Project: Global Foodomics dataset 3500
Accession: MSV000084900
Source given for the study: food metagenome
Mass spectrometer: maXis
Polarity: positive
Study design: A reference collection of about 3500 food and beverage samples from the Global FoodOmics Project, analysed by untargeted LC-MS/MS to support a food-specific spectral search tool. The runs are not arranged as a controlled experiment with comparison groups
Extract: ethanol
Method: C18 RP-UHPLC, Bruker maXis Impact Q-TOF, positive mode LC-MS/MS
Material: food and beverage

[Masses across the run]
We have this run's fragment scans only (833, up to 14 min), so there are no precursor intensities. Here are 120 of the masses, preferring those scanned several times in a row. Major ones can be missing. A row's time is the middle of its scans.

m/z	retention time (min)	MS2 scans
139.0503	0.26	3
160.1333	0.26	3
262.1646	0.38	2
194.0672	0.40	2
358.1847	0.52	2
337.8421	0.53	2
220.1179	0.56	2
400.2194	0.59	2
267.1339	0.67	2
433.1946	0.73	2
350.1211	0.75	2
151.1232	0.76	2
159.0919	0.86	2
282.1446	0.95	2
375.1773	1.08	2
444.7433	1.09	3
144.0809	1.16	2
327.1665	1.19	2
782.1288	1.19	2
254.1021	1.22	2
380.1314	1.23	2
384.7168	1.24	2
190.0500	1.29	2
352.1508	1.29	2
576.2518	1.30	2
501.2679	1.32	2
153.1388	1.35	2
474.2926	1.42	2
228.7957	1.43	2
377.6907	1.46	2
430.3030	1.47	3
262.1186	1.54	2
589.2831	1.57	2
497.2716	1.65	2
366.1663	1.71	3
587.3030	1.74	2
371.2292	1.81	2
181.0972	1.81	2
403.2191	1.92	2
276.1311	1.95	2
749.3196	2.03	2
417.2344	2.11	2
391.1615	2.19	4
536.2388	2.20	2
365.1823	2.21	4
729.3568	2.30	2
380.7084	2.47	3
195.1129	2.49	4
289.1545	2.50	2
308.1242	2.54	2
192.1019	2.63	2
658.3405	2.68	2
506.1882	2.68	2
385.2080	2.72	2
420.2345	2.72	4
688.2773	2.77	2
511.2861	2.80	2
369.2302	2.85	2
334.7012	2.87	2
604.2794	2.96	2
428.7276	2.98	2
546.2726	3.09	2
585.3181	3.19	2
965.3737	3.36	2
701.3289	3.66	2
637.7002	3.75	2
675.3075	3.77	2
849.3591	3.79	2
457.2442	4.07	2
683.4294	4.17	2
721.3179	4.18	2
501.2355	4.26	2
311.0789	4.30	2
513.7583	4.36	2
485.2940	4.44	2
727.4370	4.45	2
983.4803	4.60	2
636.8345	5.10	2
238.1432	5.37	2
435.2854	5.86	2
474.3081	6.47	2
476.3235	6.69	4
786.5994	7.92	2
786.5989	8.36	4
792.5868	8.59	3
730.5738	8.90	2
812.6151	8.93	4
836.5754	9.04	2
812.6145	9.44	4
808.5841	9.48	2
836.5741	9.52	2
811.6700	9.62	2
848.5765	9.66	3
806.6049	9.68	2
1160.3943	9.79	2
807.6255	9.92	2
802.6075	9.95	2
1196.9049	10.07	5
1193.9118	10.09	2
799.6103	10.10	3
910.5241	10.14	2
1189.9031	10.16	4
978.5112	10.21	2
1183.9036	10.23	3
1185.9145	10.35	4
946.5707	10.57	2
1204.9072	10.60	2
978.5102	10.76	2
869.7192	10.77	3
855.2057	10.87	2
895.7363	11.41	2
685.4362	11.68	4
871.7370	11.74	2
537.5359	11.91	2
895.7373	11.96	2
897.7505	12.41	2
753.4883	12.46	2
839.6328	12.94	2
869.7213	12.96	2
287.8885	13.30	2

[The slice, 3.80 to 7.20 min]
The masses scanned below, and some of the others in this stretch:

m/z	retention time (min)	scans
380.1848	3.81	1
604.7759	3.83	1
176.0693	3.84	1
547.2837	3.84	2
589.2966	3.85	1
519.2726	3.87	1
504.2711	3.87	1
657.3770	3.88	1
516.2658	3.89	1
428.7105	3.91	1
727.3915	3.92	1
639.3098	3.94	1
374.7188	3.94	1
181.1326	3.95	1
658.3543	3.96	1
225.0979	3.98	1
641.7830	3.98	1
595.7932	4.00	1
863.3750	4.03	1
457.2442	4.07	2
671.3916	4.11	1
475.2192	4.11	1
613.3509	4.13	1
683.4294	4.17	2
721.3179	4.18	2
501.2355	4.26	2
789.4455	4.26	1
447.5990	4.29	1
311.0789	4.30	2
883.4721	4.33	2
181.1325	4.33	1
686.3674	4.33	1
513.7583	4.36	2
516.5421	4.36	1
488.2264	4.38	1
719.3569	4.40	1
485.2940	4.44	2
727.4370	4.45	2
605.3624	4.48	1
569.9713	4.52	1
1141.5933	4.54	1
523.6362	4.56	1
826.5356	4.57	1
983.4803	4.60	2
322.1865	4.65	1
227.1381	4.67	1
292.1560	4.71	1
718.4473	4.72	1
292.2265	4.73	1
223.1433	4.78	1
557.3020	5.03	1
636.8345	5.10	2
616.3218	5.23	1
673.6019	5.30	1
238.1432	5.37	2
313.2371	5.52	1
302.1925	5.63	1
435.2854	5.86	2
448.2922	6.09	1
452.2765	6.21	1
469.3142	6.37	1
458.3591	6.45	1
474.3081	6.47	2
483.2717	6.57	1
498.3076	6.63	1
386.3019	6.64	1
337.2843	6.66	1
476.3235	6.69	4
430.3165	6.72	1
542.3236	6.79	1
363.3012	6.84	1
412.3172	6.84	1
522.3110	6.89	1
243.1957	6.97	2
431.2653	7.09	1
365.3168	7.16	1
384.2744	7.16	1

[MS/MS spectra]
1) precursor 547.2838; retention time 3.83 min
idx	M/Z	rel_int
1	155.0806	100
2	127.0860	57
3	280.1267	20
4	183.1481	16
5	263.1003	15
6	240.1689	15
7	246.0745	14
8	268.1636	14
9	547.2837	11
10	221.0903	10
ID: Formula C21H38N8O9 ([M+H]+), rings plus double bonds: 7. No structure assigned.
Annotated peaks:
- 127.0860 C6H11N2O+
- 155.0806 C5H9N5O+•
- 240.1689 C10H20N6O+•
- 246.0745 C9H8N7O2+
- 280.1267 C8H18N5O6+
- 547.2837 C21H39N8O9+ (precursor)

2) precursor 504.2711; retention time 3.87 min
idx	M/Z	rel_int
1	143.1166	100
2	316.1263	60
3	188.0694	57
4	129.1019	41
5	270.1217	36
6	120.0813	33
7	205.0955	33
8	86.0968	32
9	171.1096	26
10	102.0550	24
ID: Small ions: 120.0813 C8H10N+, 102.0550 C4H8NO2+, 86.0968 C5H12N+. Commonly read as 120.0813 (phenylalanine immonium), 86.0968 (leucine or isoleucine immonium), though other structures fit. Formula: undetermined. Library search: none.

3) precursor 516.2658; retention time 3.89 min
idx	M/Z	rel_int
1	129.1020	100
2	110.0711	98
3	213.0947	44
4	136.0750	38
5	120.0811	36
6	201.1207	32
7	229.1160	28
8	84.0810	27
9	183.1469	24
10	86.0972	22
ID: Small ions: 120.0811 C8H10N+, 110.0711 C5H8N3+, 86.0972 C5H12N+, 84.0810 C5H10N+. Commonly read as 120.0811 (phenylalanine immonium), 110.0711 (histidine immonium), 86.0972 (leucine or isoleucine immonium), though other structures fit. Formula: undetermined. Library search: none.

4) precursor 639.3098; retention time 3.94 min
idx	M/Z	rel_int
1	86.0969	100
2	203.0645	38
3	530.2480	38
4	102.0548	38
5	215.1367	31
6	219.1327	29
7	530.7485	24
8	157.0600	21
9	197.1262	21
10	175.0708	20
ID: Small ions: 102.0548 C4H8NO2+, 86.0969 C5H12N+. Commonly read as 86.0969 (leucine or isoleucine immonium), though other structures fit. Formula: undetermined. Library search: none.

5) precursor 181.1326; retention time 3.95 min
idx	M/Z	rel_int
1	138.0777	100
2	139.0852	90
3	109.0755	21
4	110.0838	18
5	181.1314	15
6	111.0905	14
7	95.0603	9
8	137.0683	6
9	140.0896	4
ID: Mass differences fit C3H6 to 139.0852. Small ions: 138.0777 C5H8N5+, 95.0603 C5H7N2+. Formula: undetermined. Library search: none.

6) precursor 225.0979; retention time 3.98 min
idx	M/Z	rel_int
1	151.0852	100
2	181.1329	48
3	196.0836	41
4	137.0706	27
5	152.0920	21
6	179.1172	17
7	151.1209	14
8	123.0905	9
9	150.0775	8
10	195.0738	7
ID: Small ions: 150.0775 C6H8N5+. Formula: undetermined. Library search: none.

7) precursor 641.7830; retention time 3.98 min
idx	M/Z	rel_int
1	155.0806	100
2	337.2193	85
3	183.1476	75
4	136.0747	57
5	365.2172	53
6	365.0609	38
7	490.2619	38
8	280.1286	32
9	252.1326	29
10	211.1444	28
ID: Formula: undetermined. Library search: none.

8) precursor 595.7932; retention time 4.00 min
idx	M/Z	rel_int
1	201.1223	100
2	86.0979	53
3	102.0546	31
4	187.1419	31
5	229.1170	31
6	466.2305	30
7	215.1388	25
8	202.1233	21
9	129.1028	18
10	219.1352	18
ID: Small ions: 102.0546 C4H8NO2+. Formula: undetermined. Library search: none.

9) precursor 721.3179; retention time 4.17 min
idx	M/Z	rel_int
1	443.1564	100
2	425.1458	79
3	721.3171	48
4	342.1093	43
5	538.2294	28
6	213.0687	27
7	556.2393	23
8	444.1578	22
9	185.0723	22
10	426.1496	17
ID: C35H40F3N10O4+ fits the precursor's mass; [M+H]+ of C35H39F3N10O4. Structure not assigned.
Annotated peaks:
- 213.0687 C6H11F2N2O4+
- 721.3171 C35H40F3N10O4+ (precursor)

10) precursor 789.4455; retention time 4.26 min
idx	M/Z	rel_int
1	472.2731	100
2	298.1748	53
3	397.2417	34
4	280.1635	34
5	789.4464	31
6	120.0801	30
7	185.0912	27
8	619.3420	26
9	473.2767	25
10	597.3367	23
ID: Formula: undetermined. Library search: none.

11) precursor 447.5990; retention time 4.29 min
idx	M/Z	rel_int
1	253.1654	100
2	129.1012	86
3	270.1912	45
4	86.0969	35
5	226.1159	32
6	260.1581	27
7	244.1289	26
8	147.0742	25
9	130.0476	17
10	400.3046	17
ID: Small ions: 86.0969 C5H12N+. Commonly read as 86.0969 (leucine or isoleucine immonium), though other structures fit. Formula: undetermined. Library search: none.

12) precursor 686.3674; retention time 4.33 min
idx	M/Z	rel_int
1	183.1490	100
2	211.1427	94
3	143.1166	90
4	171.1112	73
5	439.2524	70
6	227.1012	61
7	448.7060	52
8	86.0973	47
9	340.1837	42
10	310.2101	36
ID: Small ions: 86.0973 C5H12N+. Commonly read as 86.0973 (leucine or isoleucine immonium), though other structures fit. Formula: undetermined. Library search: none.

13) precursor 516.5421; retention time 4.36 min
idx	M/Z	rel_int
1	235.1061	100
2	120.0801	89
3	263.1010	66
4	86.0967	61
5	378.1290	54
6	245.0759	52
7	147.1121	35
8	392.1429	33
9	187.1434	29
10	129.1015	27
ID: Small ions: 86.0967 C5H12N+. Commonly read as 86.0967 (leucine or isoleucine immonium), though other structures fit. Formula: undetermined. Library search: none.

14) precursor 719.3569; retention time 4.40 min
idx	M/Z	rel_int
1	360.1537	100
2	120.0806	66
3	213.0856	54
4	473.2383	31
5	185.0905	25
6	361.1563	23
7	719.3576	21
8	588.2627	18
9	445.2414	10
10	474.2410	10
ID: Likely formula C34H50N6O11 ([M+H]+, ion C34H51N6O11+). Class: Polypeptides.
Annotated peaks:
- 120.0806 C8H10N+
- 185.0905 C6H11N5O2+•
- 719.3576 C34H51N6O11+ (precursor)

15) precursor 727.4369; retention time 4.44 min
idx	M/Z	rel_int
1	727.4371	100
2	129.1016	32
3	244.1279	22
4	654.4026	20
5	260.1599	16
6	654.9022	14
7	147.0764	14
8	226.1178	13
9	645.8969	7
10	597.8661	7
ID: Small ions: 147.0764 C5H11N2O3+. Formula: undetermined. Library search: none.

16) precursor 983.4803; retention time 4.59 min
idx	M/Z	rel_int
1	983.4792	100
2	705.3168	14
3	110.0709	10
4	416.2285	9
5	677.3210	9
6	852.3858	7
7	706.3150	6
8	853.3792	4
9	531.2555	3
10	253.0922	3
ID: Small ions: 110.0709 C5H8N3+. Commonly read as 110.0709 (histidine immonium), though other structures fit. Formula: undetermined. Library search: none.

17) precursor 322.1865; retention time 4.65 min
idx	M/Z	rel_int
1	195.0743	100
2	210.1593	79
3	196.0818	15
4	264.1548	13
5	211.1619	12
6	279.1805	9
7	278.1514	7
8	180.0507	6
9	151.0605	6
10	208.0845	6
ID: Small ions: 151.0605 C5H11O5+. Formula: undetermined. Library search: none.

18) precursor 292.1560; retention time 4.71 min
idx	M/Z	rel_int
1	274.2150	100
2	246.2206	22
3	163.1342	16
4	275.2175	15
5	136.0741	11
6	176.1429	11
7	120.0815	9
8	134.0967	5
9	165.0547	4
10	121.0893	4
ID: Small ions: 134.0967 C9H12N+, 120.0815 C8H10N+. Formula: undetermined. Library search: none.

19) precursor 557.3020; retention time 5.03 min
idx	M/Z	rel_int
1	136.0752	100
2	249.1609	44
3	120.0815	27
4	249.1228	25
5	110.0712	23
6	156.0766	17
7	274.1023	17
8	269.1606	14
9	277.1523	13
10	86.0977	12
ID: Small ions: 156.0766 C6H10N3O2+, 120.0815 C8H10N+, 110.0712 C5H8N3+. Commonly read as 120.0815 (phenylalanine immonium), 110.0712 (histidine immonium), though other structures fit. Formula: undetermined. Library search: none.

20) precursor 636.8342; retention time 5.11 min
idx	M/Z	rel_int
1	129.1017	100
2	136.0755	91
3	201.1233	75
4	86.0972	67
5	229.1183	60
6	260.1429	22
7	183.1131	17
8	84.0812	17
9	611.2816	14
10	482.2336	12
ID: Small ions: 86.0972 C5H12N+, 84.0812 C5H10N+. Commonly read as 86.0972 (leucine or isoleucine immonium), 84.0812 (lysine or pipecolate immonium), though other structures fit. Formula: undetermined. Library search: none.

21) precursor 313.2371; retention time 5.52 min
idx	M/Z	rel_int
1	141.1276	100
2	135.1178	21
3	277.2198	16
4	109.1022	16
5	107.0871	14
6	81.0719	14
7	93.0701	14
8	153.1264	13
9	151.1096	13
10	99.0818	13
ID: Composition C18H33O4+; not identified further.
Annotated peaks:
- 93.0701 C7H9+
- 109.1022 C8H13+
- 135.1178 C10H15+
- 141.1276 C9H17O+

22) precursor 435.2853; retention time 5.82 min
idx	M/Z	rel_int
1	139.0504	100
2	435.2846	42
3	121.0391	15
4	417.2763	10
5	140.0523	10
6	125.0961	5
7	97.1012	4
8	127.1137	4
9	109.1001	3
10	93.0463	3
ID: Likely formula C24H38N2O5 ([M+H]+, ion C24H39N2O5+).
Annotated peaks:
- 97.1012 C7H13+
- 121.0391 C6H5N2O+
- 125.0961 C8H13O+
- 139.0504 C6H7N2O2+
- 417.2763 C24H37N2O4+ (loss of H2O)
- 435.2846 C24H39N2O5+ (precursor)

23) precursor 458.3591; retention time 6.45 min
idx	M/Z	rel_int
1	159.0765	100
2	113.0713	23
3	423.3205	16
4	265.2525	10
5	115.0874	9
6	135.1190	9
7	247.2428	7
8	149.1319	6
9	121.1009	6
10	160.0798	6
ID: Composition C24H48N3O5+; not identified further. Class: Carboxylic acids and derivatives.
Annotated peaks:
- 113.0713 C5H9N2O+
- 115.0874 C5H11N2O+
- 121.1009 C9H13+
- 149.1319 C11H17+
- 159.0765 C6H11N2O3+
- 247.2428 C18H31+
- 265.2525 C18H33O+

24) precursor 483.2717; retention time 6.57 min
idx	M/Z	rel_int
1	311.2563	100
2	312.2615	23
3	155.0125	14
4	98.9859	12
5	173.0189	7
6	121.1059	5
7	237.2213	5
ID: Composition C22H44O9P+; not identified further. A better scan would help confirm this.

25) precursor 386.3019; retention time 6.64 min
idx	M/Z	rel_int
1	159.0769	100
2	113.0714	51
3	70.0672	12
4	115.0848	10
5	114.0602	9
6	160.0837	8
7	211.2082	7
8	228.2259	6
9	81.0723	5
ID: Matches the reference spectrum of Citrulline-C14:0. Formula C20H39N3O4, ion [M+H]+, structure CCCCCCCCCCCCCC(=O)NC(CCCNC(N)=O)C(=O)O. Chain isomers are possible.
Annotated peaks:
- 113.0714 C5H9N2O+
- 159.0769 C6H11N2O3+

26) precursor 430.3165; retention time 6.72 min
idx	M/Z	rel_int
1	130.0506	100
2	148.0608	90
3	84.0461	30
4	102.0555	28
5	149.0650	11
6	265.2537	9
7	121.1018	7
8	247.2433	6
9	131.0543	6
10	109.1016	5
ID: Tentatively 2-(12-hydroxyoctadecanoylamino)pentanedioic acid, CCCCCCC(O)CCCCCCCCCCC(=O)NC(CCC(=O)O)C(=O)O or a related isomer (C23H43NO6, [M+H]+). Class: Carboxylic acids and derivatives.
Annotated peaks:
- 102.0555 C4H8NO2+
- 109.1016 C8H13+
- 121.1018 C9H13+
- 130.0506 C5H8NO3+
- 148.0608 C5H10NO4+
- 247.2433 C18H31+
- 265.2537 C18H33O+
Possible structures for C23H43NO6 [M+H]+ (probability):
- 2-(12-hydroxyoctadecanoylamino)pentanedioic acid, CCCCCCC(O)CCCCCCCCCCC(=O)NC(CCC(=O)O)C(=O)O: 0.33
- 3-hydroxyoctadecanoyl glutamic acid, CCCCCCCCCCCCCCCC(O)CC(=O)NC(CCC(=O)O)C(=O)O (in silico): 0.06
- not listed: 0.61

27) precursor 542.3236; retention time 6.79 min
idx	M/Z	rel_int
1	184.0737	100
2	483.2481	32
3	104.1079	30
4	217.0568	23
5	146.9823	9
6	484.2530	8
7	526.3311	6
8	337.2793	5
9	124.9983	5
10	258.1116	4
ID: Best ion formula, uncertain: C26H50NNaO7P+. Class: Glycerophospholipids.
Annotated peaks:
- 104.1079 C5H14NO+
- 146.9823 C2H5NaO4P+
- 483.2481 C23H41NaO7P+ (loss of C3H9N)

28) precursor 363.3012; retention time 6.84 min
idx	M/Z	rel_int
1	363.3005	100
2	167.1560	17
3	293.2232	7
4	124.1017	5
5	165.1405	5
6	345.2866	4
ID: Composition C22H39N2O2+; not identified further. A better scan would help confirm this.

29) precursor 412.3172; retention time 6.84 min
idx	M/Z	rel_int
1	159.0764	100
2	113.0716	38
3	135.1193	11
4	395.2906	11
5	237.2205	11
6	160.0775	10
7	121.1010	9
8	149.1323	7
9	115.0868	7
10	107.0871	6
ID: A weak lead: FA 16:1 amide of citrulline, C22H41N3O4, [M+H]+.
Annotated peaks:
- 113.0716 C5H9N2O+
- 115.0868 C5H11N2O+
- 121.1010 C9H13+
- 149.1323 C11H17+
- 159.0764 C6H11N2O3+
- 395.2906 C22H39N2O4+ (loss of NH3)

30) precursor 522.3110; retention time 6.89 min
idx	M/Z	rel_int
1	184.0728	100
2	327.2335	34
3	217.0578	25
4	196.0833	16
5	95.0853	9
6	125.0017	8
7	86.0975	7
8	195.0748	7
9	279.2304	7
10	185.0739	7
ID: Small ions: 95.0853 C7H11+. Formula: undetermined. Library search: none.

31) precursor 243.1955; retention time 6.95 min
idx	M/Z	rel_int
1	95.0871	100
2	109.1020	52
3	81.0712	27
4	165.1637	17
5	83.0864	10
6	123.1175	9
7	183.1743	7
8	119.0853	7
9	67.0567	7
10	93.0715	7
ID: Composition C14H27O3+; not identified further. A better scan would help confirm this.

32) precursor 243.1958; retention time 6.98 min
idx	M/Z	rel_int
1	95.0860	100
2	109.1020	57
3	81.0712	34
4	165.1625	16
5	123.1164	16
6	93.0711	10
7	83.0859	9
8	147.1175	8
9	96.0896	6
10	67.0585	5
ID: Composition C14H27O3+; not identified further.
Annotated peaks:
- 83.0859 C6H11+
- 93.0711 C7H9+
- 95.0860 C7H11+
- 109.1020 C8H13+
- 123.1164 C9H15+
- 147.1175 C11H15+
Possible structures for C14H26O3 [M+H]+ (probability):
- [(Z)-12-hydroxydodec-9-enyl] acetate, CC(=O)OCCCCCCCCC=CCCO: 0.15
- not listed: 0.85

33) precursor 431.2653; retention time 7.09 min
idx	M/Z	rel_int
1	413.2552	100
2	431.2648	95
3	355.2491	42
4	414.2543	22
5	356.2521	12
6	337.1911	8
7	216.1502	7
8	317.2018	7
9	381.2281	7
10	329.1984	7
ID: Mass differences fit H2O to 413.2552. Tentative formulas, best first: C23H35N4O4+, score 0.67. Top candidate: [M+H]+ of C23H34N4O4. If C23H35N4O4+: assigned product ions: 413.2552 C23H33N4O3+, 381.2281 C22H29N4O2+, 355.2491 C21H31N4O+, 337.1911 C21H25N2O2+, 329.1984 C18H25N4O2+, 317.2018 C22H25N2+, 216.1502 C13H18N3+. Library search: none.

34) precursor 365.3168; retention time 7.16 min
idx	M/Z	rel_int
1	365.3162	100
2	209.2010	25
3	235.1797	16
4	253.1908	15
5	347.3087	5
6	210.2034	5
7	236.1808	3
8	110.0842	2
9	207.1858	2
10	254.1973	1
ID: Likely formula C22H40N2O2 ([M+H]+, ion C22H41N2O2+). A better scan would help confirm this.
Annotated peaks:
- 207.1858 C13H23N2+
- 209.2010 C13H25N2+
- 253.1908 C14H25N2O2+
- 365.3162 C22H41N2O2+ (precursor)

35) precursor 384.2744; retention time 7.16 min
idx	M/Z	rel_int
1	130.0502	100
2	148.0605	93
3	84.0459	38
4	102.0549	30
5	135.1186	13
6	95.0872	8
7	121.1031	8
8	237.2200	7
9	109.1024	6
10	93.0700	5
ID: A weak lead: FA 16:1 amide of glutamic acid, C21H37NO5, [M+H]+.
Annotated peaks:
- 93.0700 C7H9+
- 102.0549 C4H8NO2+
- 109.1024 C8H13+
- 130.0502 C5H8NO3+
- 148.0605 C5H10NO4+

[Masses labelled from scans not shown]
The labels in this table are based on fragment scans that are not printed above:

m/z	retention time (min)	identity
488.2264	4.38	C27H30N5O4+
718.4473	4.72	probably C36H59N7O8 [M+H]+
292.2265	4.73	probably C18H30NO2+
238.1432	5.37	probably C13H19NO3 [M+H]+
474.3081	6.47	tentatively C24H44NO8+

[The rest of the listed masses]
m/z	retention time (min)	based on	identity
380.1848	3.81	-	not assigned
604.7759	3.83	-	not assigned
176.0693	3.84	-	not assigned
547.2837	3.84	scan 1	probably C21H38N8O9 [M+H]+
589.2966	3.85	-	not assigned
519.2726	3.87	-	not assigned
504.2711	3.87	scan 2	not assigned
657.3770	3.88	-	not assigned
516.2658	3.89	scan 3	not assigned
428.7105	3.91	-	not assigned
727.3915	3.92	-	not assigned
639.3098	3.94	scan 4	not assigned
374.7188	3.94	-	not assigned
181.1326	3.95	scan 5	not assigned
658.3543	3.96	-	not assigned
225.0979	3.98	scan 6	not assigned
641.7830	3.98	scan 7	not assigned
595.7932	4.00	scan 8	not assigned
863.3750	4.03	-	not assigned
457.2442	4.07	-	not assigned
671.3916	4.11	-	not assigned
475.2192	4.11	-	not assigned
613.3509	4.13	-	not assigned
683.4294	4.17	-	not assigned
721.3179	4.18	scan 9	probably C35H39F3N10O4 [M+H]+
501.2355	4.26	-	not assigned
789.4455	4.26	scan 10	not assigned
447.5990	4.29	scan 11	not assigned
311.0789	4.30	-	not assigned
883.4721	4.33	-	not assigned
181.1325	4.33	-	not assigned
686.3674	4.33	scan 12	not assigned
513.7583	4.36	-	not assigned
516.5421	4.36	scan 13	not assigned
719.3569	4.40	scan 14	probably C34H50N6O11 [M+H]+
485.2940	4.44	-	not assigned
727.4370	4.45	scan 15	not assigned
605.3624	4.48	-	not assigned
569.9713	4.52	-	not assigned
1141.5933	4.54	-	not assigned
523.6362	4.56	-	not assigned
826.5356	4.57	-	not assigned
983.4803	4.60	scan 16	not assigned
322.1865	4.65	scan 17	not assigned
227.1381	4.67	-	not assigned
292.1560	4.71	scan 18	not assigned
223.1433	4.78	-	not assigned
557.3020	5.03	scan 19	not assigned
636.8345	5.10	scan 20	not assigned
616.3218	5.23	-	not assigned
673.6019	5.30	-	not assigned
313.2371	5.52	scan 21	C18H33O4+
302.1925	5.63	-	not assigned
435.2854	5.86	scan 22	probably C24H38N2O5 [M+H]+
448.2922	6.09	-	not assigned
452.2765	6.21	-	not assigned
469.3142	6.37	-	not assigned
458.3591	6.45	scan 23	C24H48N3O5+
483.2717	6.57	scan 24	probably C22H44O9P+
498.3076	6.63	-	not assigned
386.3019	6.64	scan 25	putatively Citrulline-C14:0 or an isomer, C20H39N3O4 [M+H]+
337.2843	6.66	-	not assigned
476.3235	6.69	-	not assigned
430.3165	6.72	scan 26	tentatively 2-(12-hydroxyoctadecanoylamino)pentanedioic acid or an isomer, C23H43NO6 [M+H]+
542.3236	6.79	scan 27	tentatively C26H50NNaO7P+
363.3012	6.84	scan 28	probably C22H39N2O2+
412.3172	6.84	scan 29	tentatively FA 16:1 amide of citrulline, C22H41N3O4 [M+H]+
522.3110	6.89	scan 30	not assigned
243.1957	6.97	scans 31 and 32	probably C14H27O3+
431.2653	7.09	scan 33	not assigned
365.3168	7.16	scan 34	probably C22H40N2O2 [M+H]+
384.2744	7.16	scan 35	tentatively FA 16:1 amide of glutamic acid, C21H37NO5 [M+H]+